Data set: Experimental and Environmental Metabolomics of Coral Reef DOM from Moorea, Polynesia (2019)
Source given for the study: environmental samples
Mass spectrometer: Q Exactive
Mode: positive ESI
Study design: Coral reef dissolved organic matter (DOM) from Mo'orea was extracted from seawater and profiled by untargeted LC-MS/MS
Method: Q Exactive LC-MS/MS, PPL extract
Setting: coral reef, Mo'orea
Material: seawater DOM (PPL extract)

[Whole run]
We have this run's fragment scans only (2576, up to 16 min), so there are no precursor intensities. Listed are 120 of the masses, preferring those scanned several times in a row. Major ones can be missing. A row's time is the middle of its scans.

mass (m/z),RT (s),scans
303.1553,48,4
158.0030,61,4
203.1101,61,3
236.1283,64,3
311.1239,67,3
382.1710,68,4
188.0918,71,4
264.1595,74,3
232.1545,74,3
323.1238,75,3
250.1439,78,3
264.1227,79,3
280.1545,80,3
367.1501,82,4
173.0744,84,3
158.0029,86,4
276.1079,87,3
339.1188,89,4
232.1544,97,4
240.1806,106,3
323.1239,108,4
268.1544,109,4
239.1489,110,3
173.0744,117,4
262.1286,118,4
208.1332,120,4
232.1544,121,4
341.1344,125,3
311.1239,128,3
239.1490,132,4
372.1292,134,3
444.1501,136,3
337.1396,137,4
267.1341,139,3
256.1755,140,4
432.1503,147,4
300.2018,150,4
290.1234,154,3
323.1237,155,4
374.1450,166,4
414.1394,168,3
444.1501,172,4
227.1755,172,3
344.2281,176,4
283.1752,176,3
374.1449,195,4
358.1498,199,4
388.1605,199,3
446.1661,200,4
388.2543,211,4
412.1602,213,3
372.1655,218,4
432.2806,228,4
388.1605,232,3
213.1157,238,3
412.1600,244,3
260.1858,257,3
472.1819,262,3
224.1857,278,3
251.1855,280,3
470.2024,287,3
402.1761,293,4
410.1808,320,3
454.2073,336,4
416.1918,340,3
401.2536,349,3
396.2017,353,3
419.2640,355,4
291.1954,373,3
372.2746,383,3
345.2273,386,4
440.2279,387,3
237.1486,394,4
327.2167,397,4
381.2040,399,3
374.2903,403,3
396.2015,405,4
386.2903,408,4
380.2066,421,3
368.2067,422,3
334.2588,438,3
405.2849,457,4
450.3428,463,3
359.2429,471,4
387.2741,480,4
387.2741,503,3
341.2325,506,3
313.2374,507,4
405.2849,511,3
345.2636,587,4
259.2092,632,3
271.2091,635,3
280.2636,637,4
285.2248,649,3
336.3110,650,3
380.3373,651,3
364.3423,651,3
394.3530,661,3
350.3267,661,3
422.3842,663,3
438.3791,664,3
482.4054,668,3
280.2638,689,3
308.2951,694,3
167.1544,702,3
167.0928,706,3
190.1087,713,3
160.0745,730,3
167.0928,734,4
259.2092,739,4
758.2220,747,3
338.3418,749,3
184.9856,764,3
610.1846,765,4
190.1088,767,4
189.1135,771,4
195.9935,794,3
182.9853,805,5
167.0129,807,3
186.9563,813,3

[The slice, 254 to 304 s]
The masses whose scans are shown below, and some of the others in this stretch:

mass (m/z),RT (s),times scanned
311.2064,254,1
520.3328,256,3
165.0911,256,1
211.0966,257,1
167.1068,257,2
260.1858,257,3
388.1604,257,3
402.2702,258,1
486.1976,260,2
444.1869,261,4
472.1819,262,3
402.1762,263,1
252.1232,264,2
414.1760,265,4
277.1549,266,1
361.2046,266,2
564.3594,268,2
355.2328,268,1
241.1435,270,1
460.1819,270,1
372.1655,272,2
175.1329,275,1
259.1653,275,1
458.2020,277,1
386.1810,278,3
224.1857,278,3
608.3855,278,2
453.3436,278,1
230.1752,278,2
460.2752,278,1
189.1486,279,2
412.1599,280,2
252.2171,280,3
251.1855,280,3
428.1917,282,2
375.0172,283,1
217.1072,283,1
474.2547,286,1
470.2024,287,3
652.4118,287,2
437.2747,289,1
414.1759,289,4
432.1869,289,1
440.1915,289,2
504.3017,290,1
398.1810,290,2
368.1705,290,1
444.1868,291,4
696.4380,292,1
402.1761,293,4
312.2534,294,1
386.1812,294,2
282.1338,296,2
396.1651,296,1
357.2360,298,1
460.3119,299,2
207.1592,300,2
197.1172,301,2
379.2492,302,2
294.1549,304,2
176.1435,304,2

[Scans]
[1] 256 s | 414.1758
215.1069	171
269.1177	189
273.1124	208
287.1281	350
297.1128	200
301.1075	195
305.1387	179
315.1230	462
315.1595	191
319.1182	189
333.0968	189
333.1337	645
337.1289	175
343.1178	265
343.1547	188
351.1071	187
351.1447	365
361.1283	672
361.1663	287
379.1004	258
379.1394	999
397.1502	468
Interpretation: C19H28NO9+; most likely C19H24O9 as [M+NH4]+. No structure assigned.
Fragment ions:
  397.1502 C19H25O9+ (NH3 lost)
  379.1394 C19H23O8+ (H2O + NH3 lost)
  361.1283 C19H21O7+ (2 H2O + NH3 lost)
  351.1447 C18H23O7+ (CH5NO2 lost)
  351.1071 C17H19O8+
  343.1178 C19H19O6+
  337.1289 C17H21O7+ (C2H7NO2 lost)
  333.1337 C18H21O6+
  333.0968 C17H17O7+
  319.1182 C17H19O6+
  315.1230 C18H19O5+
  305.1387 C17H21O5+
  301.1075 C17H17O5+
  297.1128 C18H17O4+
  287.1281 C17H19O4+
  273.1124 C16H17O4+
  269.1177 C17H17O3+
  215.1069 C14H15O2+

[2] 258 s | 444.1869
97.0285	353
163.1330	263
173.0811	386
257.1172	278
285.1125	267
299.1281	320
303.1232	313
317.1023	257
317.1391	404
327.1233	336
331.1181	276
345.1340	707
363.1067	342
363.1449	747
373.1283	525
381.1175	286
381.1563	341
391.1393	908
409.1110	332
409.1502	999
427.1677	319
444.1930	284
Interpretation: C20H30NO10+; most likely C20H26O10 as [M+NH4]+. No structure assigned.
Fragment ions:
  409.1502 C20H25O9+ (H2O + NH3 lost)
  391.1393 C20H23O8+ (2 H2O + NH3 lost)
  381.1175 C18H21O9+
  373.1283 C20H21O7+
  363.1449 C19H23O7+
  363.1067 C18H19O8+
  345.1340 C19H21O6+
  331.1181 C18H19O6+
  327.1233 C19H19O5+
  317.1391 C18H21O5+
  317.1023 C17H17O6+
  303.1232 C17H19O5+
  299.1281 C18H19O4+
  285.1125 C17H17O4+
  173.0811 C8H13O4+
  163.1330 C8H19O3+
  97.0285 C5H5O2+

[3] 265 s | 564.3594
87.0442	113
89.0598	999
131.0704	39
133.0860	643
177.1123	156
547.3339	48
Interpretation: [M+NH4]+, C24H50O13, OCCOCCOCCOCCOCCOCCOCCOCCOCCOCCOCCOCCO, dodecaethylene glycol [level 2] No standard was run, so an isomer is possible. Belongs to Organooxygen compounds.
Fragment ions:
  547.3339 C24H51O13+ (NH3 lost)
  177.1123 C8H17O4+ (*CCOCCOCCOCCO)
  133.0860 C6H13O3+ (*CCOCCOCCO)
  131.0704 C6H11O3+
  89.0598 C4H9O2+ (*CCOCCO)
  87.0442 C4H7O2+

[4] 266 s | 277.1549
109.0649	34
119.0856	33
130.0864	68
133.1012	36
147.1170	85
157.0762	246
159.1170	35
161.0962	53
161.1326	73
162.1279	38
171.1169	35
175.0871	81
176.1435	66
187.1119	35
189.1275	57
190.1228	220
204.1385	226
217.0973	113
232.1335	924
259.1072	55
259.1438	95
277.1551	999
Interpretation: C15H21N2O3+; most likely C15H20N2O3 as [M+H]+. No structure assigned.
Fragment ions:
  277.1551 precursor
  259.1438 C15H19N2O2+ (H2O lost)
  232.1335 C14H18NO2+ (CH3NO lost)
  217.0973 C12H13N2O2+ (C3H8O lost)
  204.1385 C13H18NO+ (C2H3NO2 lost)
  190.1228 C12H16NO+ (C3H5NO2 lost)
  189.1275 C13H17O+ (C2H4N2O2 lost)
  176.1435 C12H18N+
  175.0871 C10H11N2O+
  162.1279 C11H16N+
  161.1326 C12H17+
  161.0962 C11H13O+
  157.0762 C10H9N2+
  147.1170 C11H15+
  130.0864 C6H12NO2+

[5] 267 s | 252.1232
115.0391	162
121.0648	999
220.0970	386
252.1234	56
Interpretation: C13H18NO4+; most likely C13H17NO4 as [M+H]+. No structure assigned. Class: Phenols.
Ranked candidates for C13H17NO4 [M+H]+:
  methyl 4-[2-(4-hydroxyphenyl)ethylamino]-4-oxobutanoate, COC(=O)CCC(=O)NCCc1ccc(O)cc1 (in silico) 0.16
  not listed 0.84
Fragment ions:
  252.1234 precursor
  220.0970 C12H14NO3+ (CH4O lost)
  121.0648 C8H9O+
  115.0391 C5H7O3+

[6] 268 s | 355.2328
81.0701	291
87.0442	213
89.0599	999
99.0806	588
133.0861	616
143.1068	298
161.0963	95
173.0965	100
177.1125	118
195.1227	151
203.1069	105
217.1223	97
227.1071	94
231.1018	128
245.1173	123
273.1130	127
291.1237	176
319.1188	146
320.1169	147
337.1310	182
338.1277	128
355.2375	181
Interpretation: C16H35O8+; most likely C16H34O8 as [M+H]+. No structure assigned.
Fragment ions:
  195.1227 C8H19O5+
  177.1125 C8H17O4+
  173.0965 C12H13O+
  161.0963 C11H13O+
  143.1068 C8H15O2+
  133.0861 C6H13O3+
  99.0806 C6H11O+
  89.0599 C4H9O2+
  87.0442 C4H7O2+
  81.0701 C6H9+

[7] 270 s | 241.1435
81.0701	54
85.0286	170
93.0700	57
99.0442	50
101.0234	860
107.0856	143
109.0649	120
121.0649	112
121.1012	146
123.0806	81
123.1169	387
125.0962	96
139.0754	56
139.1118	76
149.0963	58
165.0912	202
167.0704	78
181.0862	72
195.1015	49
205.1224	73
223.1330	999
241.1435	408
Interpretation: C13H21O4+; most likely C13H20O4 as [M+H]+. No structure assigned.
Fragment ions:
  241.1435 precursor
  223.1330 C13H19O3+ (H2O lost)
  205.1224 C13H17O2+ (2 H2O lost)
  195.1015 C11H15O3+ (C2H6O lost)
  181.0862 C10H13O3+ (C3H8O lost)
  167.0704 C9H11O3+ (C4H10O lost)
  165.0912 C10H13O2+ (C3H8O2 lost)
  149.0963 C10H13O+ (C3H8O3 lost)
  139.1118 C9H15O+
  139.0754 C8H11O2+
  125.0962 C8H13O+
  123.1169 C9H15+
  123.0806 C8H11O+
  121.1012 C9H13+
  121.0649 C8H9O+
  109.0649 C7H9O+
  107.0856 C8H11+
  101.0234 C4H5O3+
  99.0442 C5H7O2+
  93.0700 C7H9+
  85.0286 C4H5O2+
  81.0701 C6H9+

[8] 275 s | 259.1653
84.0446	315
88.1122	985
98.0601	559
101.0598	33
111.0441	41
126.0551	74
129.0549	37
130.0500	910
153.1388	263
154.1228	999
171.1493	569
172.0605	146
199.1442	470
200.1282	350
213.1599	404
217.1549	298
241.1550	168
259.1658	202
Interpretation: C12H23N2O4+; most likely C12H22N2O4 as [M+H]+. No structure assigned. Class: Carboxylic acids and derivatives.
Ranked candidates for C12H22N2O4 [M+H]+:
  CCCCCNC(=O)CCC(NC(C)=O)C(=O)O (in silico) 0.09
  CC(=O)NC(CCC(=O)NCCC(C)C)C(=O)O (in silico) 0.04
  not listed 0.87
Fragment ions:
  259.1658 precursor
  241.1550 C12H21N2O3+ (H2O lost)
  217.1549 C10H21N2O3+ (C2H2O lost)
  213.1599 C11H21N2O2+ (CH2O2 lost)
  200.1282 C10H18NO3+ (C2H5NO lost)
  199.1442 C10H19N2O2+ (C2H4O2 lost)
  172.0605 C7H10NO4+ (C5H13N lost)
  171.1493 C9H19N2O+ (C3H4O3 lost)
  154.1228 C9H16NO+
  153.1388 C9H17N2+
  130.0500 C5H8NO3+
  126.0551 C6H8NO2+
  111.0441 C6H7O2+
  98.0601 C5H8NO+
  88.1122 C5H14N+
  84.0446 C4H6NO+

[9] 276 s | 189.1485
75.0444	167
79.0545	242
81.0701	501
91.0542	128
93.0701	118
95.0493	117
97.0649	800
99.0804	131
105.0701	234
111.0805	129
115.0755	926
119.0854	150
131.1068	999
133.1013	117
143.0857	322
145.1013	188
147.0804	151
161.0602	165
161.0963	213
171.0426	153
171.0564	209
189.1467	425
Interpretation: Ion formula C10H21O3+; adduct and structure open.
Fragment ions:
  189.1467 precursor
  131.1068 C7H15O2+ (C3H6O lost)
  119.0854 C9H11+
  115.0755 C6H11O2+ (C4H10O lost)
  111.0805 C7H11O+
  105.0701 C8H9+
  99.0804 C6H11O+ (C4H10O2 lost)
  97.0649 C6H9O+
  95.0493 C6H7O+
  93.0701 C7H9+
  91.0542 C7H7+
  81.0701 C6H9+
  79.0545 C6H7+
  75.0444 C3H7O2+

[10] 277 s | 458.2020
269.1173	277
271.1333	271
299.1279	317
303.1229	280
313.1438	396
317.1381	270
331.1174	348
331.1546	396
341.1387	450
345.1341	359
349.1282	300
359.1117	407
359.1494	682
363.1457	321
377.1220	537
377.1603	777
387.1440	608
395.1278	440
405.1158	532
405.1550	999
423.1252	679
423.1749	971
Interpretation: C21H32NO10+; most likely C21H28O10 as [M+NH4]+. No structure assigned.
Fragment ions:
  405.1550 C21H25O8+ (2 H2O + NH3 lost)
  387.1440 C21H23O7+
  377.1603 C20H25O7+
  359.1494 C20H23O6+
  349.1282 C18H21O7+
  345.1341 C19H21O6+
  341.1387 C20H21O5+
  331.1546 C19H23O5+
  331.1174 C18H19O6+
  317.1381 C18H21O5+
  313.1438 C19H21O4+
  299.1279 C18H19O4+

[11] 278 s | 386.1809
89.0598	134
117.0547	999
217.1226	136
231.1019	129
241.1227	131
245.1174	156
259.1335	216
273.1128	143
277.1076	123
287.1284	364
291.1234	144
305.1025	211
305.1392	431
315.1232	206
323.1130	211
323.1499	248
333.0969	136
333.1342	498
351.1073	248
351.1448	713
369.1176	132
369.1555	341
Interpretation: C18H28NO8+; most likely C18H24O8 as [M+NH4]+. No structure assigned.
Fragment ions:
  369.1555 C18H25O8+ (NH3 lost)
  351.1448 C18H23O7+ (H2O + NH3 lost)
  333.1342 C18H21O6+ (2 H2O + NH3 lost)
  323.1499 C17H23O6+ (CH5NO2 lost)
  323.1130 C16H19O7+
  315.1232 C18H19O5+
  305.1392 C17H21O5+
  305.1025 C16H17O6+
  291.1234 C16H19O5+
  287.1284 C17H19O4+
  277.1076 C15H17O5+
  273.1128 C16H17O4+
  259.1335 C16H19O3+
  245.1174 C15H17O3+
  241.1227 C16H17O2+
  217.1226 C14H17O2+
  117.0547 C5H9O3+
  89.0598 C4H9O2+

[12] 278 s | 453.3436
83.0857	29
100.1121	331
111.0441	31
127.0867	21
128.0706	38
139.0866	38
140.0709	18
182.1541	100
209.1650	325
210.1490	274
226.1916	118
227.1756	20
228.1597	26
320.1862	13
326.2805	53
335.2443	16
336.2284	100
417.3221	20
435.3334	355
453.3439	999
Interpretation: Ion formula C24H45N4O4+; adduct and structure open.
Fragment ions:
  453.3439 precursor
  435.3334 C24H43N4O3+ (H2O lost)
  417.3221 C24H41N4O2+ (2 H2O lost)
  336.2284 C18H30N3O3+
  335.2443 C18H31N4O2+
  326.2805 C18H36N3O2+
  228.1597 C12H22NO3+
  227.1756 C12H23N2O2+
  226.1916 C12H24N3O+
  210.1490 C12H20NO2+
  209.1650 C12H21N2O+
  182.1541 C11H20NO+
  140.0709 C7H10NO2+
  139.0866 C7H11N2O+
  128.0706 C6H10NO2+
  127.0867 C6H11N2O+
  111.0441 C6H7O2+
  100.1121 C6H14N+
  83.0857 C6H11+

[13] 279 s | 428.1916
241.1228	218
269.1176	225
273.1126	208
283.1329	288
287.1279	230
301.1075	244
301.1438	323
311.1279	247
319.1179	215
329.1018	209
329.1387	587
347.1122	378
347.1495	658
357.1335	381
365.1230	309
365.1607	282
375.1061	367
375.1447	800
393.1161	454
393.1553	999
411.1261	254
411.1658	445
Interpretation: C20H30NO9+; most likely C20H26O9 as [M+NH4]+. No structure assigned.
Fragment ions:
  411.1658 C20H27O9+ (NH3 lost)
  393.1553 C20H25O8+ (H2O + NH3 lost)
  375.1447 C20H23O7+ (2 H2O + NH3 lost)
  365.1607 C19H25O7+ (CH5NO2 lost)
  365.1230 C18H21O8+
  357.1335 C20H21O6+
  347.1495 C19H23O6+
  347.1122 C18H19O7+
  329.1387 C19H21O5+
  329.1018 C18H17O6+
  319.1179 C17H19O6+
  311.1279 C19H19O4+
  301.1438 C18H21O4+
  301.1075 C17H17O5+
  287.1279 C17H19O4+
  283.1329 C18H19O3+
  269.1176 C17H17O3+

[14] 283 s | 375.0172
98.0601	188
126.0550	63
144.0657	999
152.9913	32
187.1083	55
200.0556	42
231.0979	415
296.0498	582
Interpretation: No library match. Formula: undetermined. Low-mass fragments fit 144.0657 C6H10NO3+, 126.0550 C6H8NO2+, 98.0601 C5H8NO+.

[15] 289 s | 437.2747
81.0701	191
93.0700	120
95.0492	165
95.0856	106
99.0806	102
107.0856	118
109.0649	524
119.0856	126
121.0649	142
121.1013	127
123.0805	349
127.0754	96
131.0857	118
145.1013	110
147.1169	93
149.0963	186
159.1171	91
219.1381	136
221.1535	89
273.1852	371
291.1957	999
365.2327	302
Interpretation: C21H41O9+; most likely C21H40O9 as [M+H]+. No structure assigned.
Fragment ions:
  365.2327 C21H33O5+
  291.1957 C18H27O3+
  273.1852 C18H25O2+
  221.1535 C14H21O2+
  219.1381 C14H19O2+
  159.1171 C12H15+
  149.0963 C10H13O+
  147.1169 C11H15+
  145.1013 C11H13+
  131.0857 C10H11+
  127.0754 C7H11O2+
  123.0805 C8H11O+
  121.1013 C9H13+
  121.0649 C8H9O+
  119.0856 C9H11+
  109.0649 C7H9O+
  107.0856 C8H11+
  99.0806 C6H11O+
  95.0856 C7H11+
  95.0492 C6H7O+
  93.0700 C7H9+
  81.0701 C6H9+

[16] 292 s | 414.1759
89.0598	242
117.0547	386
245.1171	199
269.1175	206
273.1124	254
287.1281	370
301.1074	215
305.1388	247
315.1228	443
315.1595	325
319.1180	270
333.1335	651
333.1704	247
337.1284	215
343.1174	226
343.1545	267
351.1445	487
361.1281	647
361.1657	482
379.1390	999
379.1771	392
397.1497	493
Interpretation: C19H28NO9+; most likely C19H24O9 as [M+NH4]+. No structure assigned.
Fragment ions:
  397.1497 C19H25O9+ (NH3 lost)
  379.1390 C19H23O8+ (H2O + NH3 lost)
  361.1281 C19H21O7+ (2 H2O + NH3 lost)
  351.1445 C18H23O7+ (CH5NO2 lost)
  343.1174 C19H19O6+
  337.1284 C17H21O7+ (C2H7NO2 lost)
  333.1335 C18H21O6+
  319.1180 C17H19O6+
  315.1228 C18H19O5+
  305.1388 C17H21O5+
  301.1074 C17H17O5+
  287.1281 C17H19O4+
  273.1124 C16H17O4+
  269.1175 C17H17O3+
  245.1171 C15H17O3+
  117.0547 C5H9O3+
  89.0598 C4H9O2+

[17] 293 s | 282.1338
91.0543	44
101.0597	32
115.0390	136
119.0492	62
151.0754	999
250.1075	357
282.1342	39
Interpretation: C14H20NO5+; most likely C14H19NO5 as [M+H]+. No structure assigned. Class: Phenols.
Ranked candidates for C14H19NO5 [M+H]+:
  COC(=O)CCC(=O)NCCc1ccc(OC)c(O)c1 (in silico) 0.05
  COC(=O)CCC(=O)NCCc1ccc(O)c(OC)c1 (in silico) 0.05
  not listed 0.90
Fragment ions:
  282.1342 precursor
  250.1075 C13H16NO4+ (CH4O lost)
  151.0754 C9H11O2+
  119.0492 C8H7O+
  115.0390 C5H7O3+
  91.0543 C7H7+

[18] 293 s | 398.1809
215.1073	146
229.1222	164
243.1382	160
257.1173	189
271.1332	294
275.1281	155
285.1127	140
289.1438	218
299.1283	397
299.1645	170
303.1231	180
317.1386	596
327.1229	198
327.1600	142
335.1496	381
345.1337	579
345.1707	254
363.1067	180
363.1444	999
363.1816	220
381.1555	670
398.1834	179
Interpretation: C19H28NO8+; most likely C19H24O8 as [M+NH4]+. No structure assigned.
Fragment ions:
  398.1834 precursor
  381.1555 C19H25O8+ (NH3 lost)
  363.1444 C19H23O7+ (H2O + NH3 lost)
  345.1337 C19H21O6+ (2 H2O + NH3 lost)
  335.1496 C18H23O6+ (CH5NO2 lost)
  327.1229 C19H19O5+
  317.1386 C18H21O5+
  303.1231 C17H19O5+
  299.1283 C18H19O4+
  289.1438 C17H21O4+
  285.1127 C17H17O4+
  275.1281 C16H19O4+
  271.1332 C17H19O3+
  257.1173 C16H17O3+
  243.1382 C16H19O2+
  229.1222 C15H17O2+
  215.1073 C14H15O2+

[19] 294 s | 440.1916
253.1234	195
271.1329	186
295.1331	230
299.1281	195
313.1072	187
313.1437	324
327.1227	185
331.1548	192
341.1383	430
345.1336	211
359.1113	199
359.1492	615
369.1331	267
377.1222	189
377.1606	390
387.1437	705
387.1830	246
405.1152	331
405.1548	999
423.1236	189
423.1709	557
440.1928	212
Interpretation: C21H30NO9+; most likely C21H26O9 as [M+NH4]+. No structure assigned.
Fragment ions:
  440.1928 precursor
  405.1548 C21H25O8+ (H2O + NH3 lost)
  387.1437 C21H23O7+ (2 H2O + NH3 lost)
  377.1606 C20H25O7+ (CH5NO2 lost)
  369.1331 C21H21O6+
  359.1492 C20H23O6+
  345.1336 C19H21O6+
  341.1383 C20H21O5+
  331.1548 C19H23O5+
  327.1227 C19H19O5+
  313.1437 C19H21O4+
  313.1072 C18H17O5+
  299.1281 C18H19O4+
  295.1331 C19H19O3+
  271.1329 C17H19O3+

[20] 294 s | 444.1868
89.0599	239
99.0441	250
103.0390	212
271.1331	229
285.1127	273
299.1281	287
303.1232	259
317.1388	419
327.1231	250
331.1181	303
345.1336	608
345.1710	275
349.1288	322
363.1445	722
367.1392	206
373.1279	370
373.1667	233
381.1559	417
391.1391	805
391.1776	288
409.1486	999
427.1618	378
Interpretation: C20H30NO10+; most likely C20H26O10 as [M+NH4]+. No structure assigned.
Fragment ions:
  409.1486 C20H25O9+ (H2O + NH3 lost)
  391.1391 C20H23O8+ (2 H2O + NH3 lost)
  373.1279 C20H21O7+
  367.1392 C18H23O8+ (C2H7NO2 lost)
  363.1445 C19H23O7+
  349.1288 C18H21O7+
  345.1336 C19H21O6+
  331.1181 C18H19O6+
  327.1231 C19H19O5+
  317.1388 C18H21O5+
  303.1232 C17H19O5+
  299.1281 C18H19O4+
  285.1127 C17H17O4+
  271.1331 C17H19O3+
  103.0390 C4H7O3+
  99.0441 C5H7O2+
  89.0599 C4H9O2+

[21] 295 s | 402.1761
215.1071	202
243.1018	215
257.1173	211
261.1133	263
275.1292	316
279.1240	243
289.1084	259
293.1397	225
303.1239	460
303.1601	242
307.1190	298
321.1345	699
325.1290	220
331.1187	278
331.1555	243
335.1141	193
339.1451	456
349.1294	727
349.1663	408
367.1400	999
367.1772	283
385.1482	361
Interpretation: C18H28NO9+; most likely C18H24O9 as [M+NH4]+. No structure assigned.
Fragment ions:
  367.1400 C18H23O8+ (H2O + NH3 lost)
  349.1294 C18H21O7+ (2 H2O + NH3 lost)
  339.1451 C17H23O7+ (CH5NO2 lost)
  331.1187 C18H19O6+
  325.1290 C16H21O7+ (C2H7NO2 lost)
  321.1345 C17H21O6+
  303.1239 C17H19O5+
  261.1133 C15H17O4+
  257.1173 C16H17O3+
  243.1018 C15H15O3+
  215.1071 C14H15O2+

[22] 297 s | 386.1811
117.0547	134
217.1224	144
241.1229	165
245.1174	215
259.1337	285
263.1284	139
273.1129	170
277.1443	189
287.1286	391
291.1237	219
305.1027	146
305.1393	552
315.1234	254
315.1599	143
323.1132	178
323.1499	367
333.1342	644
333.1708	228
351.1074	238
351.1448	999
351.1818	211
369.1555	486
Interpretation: C18H28NO8+; most likely C18H24O8 as [M+NH4]+. No structure assigned.
Fragment ions:
  369.1555 C18H25O8+ (NH3 lost)
  351.1448 C18H23O7+ (H2O + NH3 lost)
  333.1342 C18H21O6+ (2 H2O + NH3 lost)
  323.1499 C17H23O6+ (CH5NO2 lost)
  323.1132 C16H19O7+
  315.1234 C18H19O5+
  305.1393 C17H21O5+
  305.1027 C16H17O6+
  291.1237 C16H19O5+
  287.1286 C17H19O4+
  277.1443 C16H21O4+
  273.1129 C16H17O4+
  263.1284 C15H19O4+
  259.1337 C16H19O3+
  245.1174 C15H17O3+
  241.1229 C16H17O2+
  217.1224 C14H17O2+
  117.0547 C5H9O3+

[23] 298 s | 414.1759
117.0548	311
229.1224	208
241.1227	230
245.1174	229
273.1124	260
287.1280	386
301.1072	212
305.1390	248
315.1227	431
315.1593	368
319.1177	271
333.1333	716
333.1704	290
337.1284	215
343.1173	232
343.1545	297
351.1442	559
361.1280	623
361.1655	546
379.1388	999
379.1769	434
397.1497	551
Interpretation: C19H28NO9+; most likely C19H24O9 as [M+NH4]+. No structure assigned.
Fragment ions:
  397.1497 C19H25O9+ (NH3 lost)
  379.1388 C19H23O8+ (H2O + NH3 lost)
  361.1280 C19H21O7+ (2 H2O + NH3 lost)
  351.1442 C18H23O7+ (CH5NO2 lost)
  343.1173 C19H19O6+
  337.1284 C17H21O7+ (C2H7NO2 lost)
  333.1333 C18H21O6+
  319.1177 C17H19O6+
  315.1227 C18H19O5+
  305.1390 C17H21O5+
  301.1072 C17H17O5+
  287.1280 C17H19O4+
  273.1124 C16H17O4+
  245.1174 C15H17O3+
  241.1227 C16H17O2+
  229.1224 C15H17O2+
  117.0548 C5H9O3+

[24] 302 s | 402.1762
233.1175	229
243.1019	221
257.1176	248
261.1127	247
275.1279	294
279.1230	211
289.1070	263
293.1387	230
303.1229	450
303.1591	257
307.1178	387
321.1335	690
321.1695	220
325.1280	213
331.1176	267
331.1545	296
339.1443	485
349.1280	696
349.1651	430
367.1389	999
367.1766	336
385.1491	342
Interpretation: C18H28NO9+; most likely C18H24O9 as [M+NH4]+. No structure assigned.
Fragment ions:
  385.1491 C18H25O9+ (NH3 lost)
  367.1389 C18H23O8+ (H2O + NH3 lost)
  349.1280 C18H21O7+ (2 H2O + NH3 lost)
  339.1443 C17H23O7+ (CH5NO2 lost)
  331.1176 C18H19O6+
  325.1280 C16H21O7+ (C2H7NO2 lost)
  321.1335 C17H21O6+
  307.1178 C16H19O6+
  303.1229 C17H19O5+
  293.1387 C16H21O5+
  289.1070 C16H17O5+
  279.1230 C15H19O5+
  275.1279 C16H19O4+
  261.1127 C15H17O4+
  257.1176 C16H17O3+
  243.1019 C15H15O3+
  233.1175 C14H17O3+

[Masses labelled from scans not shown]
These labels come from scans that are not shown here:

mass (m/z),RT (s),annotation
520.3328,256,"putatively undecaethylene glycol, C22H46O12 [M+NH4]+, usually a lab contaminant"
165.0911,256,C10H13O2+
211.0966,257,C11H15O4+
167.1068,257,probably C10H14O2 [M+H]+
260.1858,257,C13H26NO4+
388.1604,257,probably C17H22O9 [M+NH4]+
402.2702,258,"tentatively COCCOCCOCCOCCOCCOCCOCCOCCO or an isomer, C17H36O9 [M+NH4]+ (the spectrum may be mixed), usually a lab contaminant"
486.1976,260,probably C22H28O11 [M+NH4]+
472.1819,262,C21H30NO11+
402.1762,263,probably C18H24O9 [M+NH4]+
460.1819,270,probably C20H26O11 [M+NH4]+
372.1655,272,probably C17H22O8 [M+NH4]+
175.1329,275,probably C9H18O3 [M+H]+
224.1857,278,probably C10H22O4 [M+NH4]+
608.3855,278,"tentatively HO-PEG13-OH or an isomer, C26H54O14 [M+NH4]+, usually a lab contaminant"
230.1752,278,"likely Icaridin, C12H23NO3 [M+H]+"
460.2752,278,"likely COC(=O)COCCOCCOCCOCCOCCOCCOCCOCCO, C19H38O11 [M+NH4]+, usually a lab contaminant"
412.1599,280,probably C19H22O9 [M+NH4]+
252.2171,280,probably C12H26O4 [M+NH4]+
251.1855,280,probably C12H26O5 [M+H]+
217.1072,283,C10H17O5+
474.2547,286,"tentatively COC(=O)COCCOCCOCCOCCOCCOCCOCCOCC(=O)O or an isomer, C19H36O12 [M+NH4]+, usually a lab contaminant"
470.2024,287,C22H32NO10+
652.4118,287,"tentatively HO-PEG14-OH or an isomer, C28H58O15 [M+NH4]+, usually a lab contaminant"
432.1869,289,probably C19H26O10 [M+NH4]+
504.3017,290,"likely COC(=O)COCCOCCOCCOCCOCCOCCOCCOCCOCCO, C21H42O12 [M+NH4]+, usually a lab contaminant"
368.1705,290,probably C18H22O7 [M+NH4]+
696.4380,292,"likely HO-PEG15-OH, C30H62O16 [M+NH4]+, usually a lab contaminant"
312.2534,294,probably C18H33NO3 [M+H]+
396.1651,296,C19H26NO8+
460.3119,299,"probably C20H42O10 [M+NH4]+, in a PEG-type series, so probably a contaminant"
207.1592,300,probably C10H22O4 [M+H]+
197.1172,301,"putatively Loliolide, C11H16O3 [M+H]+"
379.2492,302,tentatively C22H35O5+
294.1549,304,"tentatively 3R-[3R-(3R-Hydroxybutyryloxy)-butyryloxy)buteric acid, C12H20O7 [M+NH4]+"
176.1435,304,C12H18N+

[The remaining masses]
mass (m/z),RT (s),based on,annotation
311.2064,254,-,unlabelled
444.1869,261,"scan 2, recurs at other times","probably C20H26O10 [M+NH4]+ (perhaps background, or a peak's tail)"
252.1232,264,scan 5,probably C13H17NO4 [M+H]+
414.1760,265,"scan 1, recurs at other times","probably C19H24O9 [M+NH4]+ (perhaps background, or a peak's tail)"
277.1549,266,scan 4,probably C15H20N2O3 [M+H]+
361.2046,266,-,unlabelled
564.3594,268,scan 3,"putatively dodecaethylene glycol, C24H50O13 [M+NH4]+, usually a lab contaminant"
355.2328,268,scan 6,probably C16H34O8 [M+H]+
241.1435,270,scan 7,probably C13H20O4 [M+H]+
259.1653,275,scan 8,probably C12H22N2O4 [M+H]+
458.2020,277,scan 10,probably C21H28O10 [M+NH4]+
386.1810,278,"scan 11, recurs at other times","probably C18H24O8 [M+NH4]+ (perhaps background, or a peak's tail)"
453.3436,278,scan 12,C24H45N4O4+
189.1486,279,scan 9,C10H21O3+
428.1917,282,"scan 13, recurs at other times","probably C20H26O9 [M+NH4]+ (perhaps background, or a peak's tail)"
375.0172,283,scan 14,unlabelled
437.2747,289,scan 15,probably C21H40O9 [M+H]+
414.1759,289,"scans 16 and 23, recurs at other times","probably C19H24O9 [M+NH4]+ (perhaps background, or a peak's tail)"
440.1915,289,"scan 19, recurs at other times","probably C21H26O9 [M+NH4]+ (perhaps background, or a peak's tail)"
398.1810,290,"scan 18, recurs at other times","probably C19H24O8 [M+NH4]+ (perhaps background, or a peak's tail)"
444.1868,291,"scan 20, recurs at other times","probably C20H26O10 [M+NH4]+ (perhaps background, or a peak's tail)"
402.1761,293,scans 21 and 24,probably C18H24O9 [M+NH4]+
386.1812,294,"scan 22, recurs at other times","probably C18H24O8 [M+NH4]+ (perhaps background, or a peak's tail)"
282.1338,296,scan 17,probably C14H19NO5 [M+H]+
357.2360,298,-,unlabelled